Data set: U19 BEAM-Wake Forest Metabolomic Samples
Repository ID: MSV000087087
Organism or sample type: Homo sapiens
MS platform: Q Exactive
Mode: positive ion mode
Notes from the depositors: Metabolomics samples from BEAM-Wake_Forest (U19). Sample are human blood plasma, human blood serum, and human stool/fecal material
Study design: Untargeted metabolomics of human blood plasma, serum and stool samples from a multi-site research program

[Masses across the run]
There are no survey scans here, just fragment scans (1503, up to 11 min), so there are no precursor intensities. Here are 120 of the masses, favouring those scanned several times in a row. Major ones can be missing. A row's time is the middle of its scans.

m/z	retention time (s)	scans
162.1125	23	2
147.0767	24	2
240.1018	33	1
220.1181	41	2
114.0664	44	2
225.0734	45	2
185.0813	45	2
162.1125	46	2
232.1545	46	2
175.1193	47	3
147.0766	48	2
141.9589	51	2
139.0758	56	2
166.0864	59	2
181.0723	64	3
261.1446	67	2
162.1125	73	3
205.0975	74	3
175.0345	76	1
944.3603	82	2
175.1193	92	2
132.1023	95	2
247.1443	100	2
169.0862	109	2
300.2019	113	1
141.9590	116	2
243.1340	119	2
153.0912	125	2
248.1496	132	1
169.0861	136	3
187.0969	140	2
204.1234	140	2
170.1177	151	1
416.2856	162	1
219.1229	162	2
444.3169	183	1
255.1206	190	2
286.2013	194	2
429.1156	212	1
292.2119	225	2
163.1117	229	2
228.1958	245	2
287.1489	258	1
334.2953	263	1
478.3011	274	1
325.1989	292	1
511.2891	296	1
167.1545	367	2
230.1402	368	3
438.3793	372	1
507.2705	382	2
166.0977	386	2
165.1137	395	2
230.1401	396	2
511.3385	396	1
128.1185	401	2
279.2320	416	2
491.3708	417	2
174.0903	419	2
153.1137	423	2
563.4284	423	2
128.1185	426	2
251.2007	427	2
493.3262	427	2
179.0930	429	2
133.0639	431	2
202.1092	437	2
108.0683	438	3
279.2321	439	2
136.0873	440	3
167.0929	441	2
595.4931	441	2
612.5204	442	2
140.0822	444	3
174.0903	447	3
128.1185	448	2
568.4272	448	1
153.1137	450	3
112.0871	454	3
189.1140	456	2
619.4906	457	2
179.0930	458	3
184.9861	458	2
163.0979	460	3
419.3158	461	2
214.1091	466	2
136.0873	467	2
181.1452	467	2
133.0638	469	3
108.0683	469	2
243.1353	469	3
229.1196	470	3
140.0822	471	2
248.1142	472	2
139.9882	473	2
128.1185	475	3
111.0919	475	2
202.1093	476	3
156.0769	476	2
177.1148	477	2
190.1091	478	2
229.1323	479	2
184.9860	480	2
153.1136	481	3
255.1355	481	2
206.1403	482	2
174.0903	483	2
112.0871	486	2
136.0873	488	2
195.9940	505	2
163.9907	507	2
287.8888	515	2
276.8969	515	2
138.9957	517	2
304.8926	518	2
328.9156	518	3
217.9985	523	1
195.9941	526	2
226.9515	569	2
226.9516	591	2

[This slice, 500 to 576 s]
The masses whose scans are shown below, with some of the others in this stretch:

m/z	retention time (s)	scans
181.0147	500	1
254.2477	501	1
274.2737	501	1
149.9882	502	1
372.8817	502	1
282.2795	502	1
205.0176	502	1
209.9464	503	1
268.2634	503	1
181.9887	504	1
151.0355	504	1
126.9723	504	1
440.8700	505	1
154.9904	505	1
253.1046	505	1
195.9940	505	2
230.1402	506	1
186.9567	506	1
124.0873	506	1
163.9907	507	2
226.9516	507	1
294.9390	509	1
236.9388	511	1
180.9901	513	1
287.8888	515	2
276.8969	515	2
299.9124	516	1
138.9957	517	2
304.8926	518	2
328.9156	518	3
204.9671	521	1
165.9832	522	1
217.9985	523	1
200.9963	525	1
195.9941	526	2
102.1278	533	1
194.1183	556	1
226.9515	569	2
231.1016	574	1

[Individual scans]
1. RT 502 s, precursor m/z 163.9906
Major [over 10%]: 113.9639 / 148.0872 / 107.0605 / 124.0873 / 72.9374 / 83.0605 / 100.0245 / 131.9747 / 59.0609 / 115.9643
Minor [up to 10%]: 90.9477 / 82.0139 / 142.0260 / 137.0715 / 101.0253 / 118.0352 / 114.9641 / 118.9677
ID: Likely inorganic or metal-containing ion. This scan alone may not settle the call. Estimated probability 0.78.

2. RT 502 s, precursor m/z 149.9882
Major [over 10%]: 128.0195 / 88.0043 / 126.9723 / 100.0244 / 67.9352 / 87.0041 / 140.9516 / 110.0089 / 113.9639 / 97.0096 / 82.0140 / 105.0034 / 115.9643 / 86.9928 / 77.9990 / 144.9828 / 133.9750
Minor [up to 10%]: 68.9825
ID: Likely inorganic or metal-containing ion. This scan alone may not settle the call. Estimated probability 0.78.

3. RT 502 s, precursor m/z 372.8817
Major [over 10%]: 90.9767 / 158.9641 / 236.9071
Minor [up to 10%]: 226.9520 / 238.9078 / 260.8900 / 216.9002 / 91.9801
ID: Likely inorganic or metal-containing ion. Estimated probability 0.80.

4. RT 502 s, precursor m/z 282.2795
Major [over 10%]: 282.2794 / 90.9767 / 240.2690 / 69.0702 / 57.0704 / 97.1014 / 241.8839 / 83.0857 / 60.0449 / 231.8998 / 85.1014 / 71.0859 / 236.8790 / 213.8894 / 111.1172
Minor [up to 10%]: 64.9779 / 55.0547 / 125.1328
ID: Composition C18H36NO+; not identified further. Estimated probability 1.00.
Annotated peaks:
  282.2794 C18H36NO+ precursor
  240.2690 C16H34N+ (loss of C2H2O)
  125.1328 C9H17+
  111.1172 C8H15+
  97.1014 C7H13+
  85.1014 C6H13+
  83.0857 C6H11+
  71.0859 C5H11+
  69.0702 C5H9+
  60.0449 C2H6NO+
  57.0704 C4H9+
  55.0547 C4H7+

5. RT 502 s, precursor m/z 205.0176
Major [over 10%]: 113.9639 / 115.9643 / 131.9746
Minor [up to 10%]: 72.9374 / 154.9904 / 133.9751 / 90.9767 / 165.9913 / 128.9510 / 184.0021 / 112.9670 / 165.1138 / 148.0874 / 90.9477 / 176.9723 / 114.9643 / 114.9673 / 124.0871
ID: Likely inorganic or metal-containing ion. Estimated probability 0.80.

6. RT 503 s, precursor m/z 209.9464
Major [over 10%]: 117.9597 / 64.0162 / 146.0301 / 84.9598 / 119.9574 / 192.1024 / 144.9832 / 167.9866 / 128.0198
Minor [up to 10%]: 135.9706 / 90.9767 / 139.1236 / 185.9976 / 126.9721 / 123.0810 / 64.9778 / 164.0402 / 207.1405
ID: Likely inorganic or metal-containing ion. Estimated probability 0.80.

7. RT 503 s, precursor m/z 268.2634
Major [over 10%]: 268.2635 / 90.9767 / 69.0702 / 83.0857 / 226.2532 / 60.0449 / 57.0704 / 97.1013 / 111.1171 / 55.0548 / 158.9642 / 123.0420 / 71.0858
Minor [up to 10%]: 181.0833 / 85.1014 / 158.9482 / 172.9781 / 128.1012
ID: Tentative composition C17H34NO+. Estimated probability 0.80.
Candidates for C17H33NO [M+H]+, with the chance of each:
  N-[(E)-pentadec-2-enyl]acetamide, CCCCCCCCCCCCC=CCNC(C)=O, p=0.37
  not listed, p=0.63
Annotated peaks:
  268.2635 C17H34NO+ precursor
  226.2532 C15H32N+ (loss of C2H2O)
  111.1171 C8H15+
  97.1013 C7H13+
  85.1014 C6H13+
  83.0857 C6H11+
  71.0858 C5H11+
  69.0702 C5H9+
  60.0449 C2H6NO+
  57.0704 C4H9+
  55.0548 C4H7+

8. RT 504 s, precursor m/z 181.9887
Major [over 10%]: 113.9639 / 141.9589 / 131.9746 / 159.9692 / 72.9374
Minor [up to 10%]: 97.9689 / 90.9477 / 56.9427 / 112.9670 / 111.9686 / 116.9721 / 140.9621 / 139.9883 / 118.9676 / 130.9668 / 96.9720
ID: Likely inorganic or metal-containing ion. Estimated probability 0.80.

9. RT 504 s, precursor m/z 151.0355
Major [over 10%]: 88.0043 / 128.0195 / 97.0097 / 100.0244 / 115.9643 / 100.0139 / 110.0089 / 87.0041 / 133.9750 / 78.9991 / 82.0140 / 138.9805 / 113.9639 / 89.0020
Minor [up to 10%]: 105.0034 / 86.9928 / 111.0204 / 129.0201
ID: Reads as magnesium adduct ion (MgC5H7N2O2+). This scan alone may not settle the call. Estimated probability 0.77.

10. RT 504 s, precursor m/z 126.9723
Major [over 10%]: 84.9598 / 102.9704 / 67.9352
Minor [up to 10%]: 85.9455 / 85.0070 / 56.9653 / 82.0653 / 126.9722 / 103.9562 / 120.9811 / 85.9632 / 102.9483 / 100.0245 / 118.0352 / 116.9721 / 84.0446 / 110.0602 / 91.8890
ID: Likely inorganic or metal-containing ion. Estimated probability 0.80.

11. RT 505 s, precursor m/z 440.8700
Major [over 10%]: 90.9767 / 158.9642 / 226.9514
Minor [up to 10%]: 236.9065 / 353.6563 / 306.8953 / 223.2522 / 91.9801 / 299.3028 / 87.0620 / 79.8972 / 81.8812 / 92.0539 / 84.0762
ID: Likely inorganic or metal-containing ion. Estimated probability 0.80.

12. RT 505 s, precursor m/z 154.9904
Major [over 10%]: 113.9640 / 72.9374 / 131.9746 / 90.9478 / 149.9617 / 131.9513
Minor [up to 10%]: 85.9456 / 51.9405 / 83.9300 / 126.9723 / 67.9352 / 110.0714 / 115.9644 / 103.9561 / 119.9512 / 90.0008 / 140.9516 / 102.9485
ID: Likely inorganic or metal-containing ion. Estimated probability 0.80.

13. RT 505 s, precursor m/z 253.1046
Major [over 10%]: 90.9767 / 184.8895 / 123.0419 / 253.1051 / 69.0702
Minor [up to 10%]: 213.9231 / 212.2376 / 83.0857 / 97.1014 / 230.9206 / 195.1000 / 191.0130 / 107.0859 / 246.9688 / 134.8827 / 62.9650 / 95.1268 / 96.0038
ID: Low-mass fragments fit 97.1014 C7H13+, 83.0857 C6H11+, 69.0702 C5H9+. No formula scored well. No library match.

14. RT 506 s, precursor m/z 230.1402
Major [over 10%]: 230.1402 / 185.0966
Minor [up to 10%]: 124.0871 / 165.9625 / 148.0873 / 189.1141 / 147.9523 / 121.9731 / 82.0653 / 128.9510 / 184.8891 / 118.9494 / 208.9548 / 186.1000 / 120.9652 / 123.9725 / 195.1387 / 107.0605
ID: Tentative composition C12H16N5+. This scan alone may not settle the call.

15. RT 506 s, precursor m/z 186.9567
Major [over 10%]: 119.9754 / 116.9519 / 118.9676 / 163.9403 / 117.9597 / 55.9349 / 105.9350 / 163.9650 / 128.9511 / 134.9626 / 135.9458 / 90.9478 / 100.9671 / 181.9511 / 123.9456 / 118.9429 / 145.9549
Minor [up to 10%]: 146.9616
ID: Likely inorganic or metal-containing ion. Estimated probability 0.80.

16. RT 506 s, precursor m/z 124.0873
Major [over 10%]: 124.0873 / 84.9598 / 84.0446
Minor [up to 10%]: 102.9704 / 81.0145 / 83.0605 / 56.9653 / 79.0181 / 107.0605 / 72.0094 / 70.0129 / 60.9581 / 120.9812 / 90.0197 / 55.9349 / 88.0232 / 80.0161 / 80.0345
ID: Composition C6H10N3+; not identified further. This scan alone may not settle the call.

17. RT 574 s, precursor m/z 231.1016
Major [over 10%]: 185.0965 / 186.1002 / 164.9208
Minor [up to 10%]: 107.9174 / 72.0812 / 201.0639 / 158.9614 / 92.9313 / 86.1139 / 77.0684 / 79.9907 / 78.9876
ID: Losses from the precursor: CH2O2 to 185.0965. Tentative formulas, best first: C14H15O3+, score 0.88. Top candidate: [M+H]+ of C14H14O3. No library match.

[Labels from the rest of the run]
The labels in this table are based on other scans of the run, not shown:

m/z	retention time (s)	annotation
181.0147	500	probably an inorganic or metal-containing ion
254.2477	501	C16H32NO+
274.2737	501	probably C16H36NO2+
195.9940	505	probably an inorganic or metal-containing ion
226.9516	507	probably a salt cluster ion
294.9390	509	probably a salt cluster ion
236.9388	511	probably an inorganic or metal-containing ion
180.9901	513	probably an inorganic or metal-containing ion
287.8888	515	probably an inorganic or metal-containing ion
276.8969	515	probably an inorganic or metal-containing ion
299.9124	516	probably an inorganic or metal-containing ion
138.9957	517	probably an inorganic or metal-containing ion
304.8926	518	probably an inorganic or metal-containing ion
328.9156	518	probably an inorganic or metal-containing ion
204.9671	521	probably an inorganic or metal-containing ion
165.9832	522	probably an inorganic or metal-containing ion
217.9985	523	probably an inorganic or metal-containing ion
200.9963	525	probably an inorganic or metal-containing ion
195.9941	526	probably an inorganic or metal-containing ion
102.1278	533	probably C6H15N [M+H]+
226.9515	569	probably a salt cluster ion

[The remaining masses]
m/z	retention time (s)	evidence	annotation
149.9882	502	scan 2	probably an inorganic or metal-containing ion
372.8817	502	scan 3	probably an inorganic or metal-containing ion
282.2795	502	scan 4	C18H36NO+
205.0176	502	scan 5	probably an inorganic or metal-containing ion
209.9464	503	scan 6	probably an inorganic or metal-containing ion
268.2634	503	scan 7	tentatively C17H34NO+
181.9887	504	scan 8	probably an inorganic or metal-containing ion
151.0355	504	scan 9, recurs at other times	probably a magnesium adduct ion (perhaps background, or a peak's tail)
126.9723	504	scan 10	probably an inorganic or metal-containing ion
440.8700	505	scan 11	probably an inorganic or metal-containing ion
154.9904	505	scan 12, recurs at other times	probably an inorganic or metal-containing ion (perhaps background, or a peak's tail)
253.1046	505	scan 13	no label
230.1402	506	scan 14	tentatively C12H16N5+
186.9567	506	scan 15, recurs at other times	probably an inorganic or metal-containing ion (perhaps background, or a peak's tail)
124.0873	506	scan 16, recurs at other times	probably C6H10N3+ (perhaps background, or a peak's tail)
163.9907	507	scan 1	probably an inorganic or metal-containing ion
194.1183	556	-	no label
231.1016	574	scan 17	no label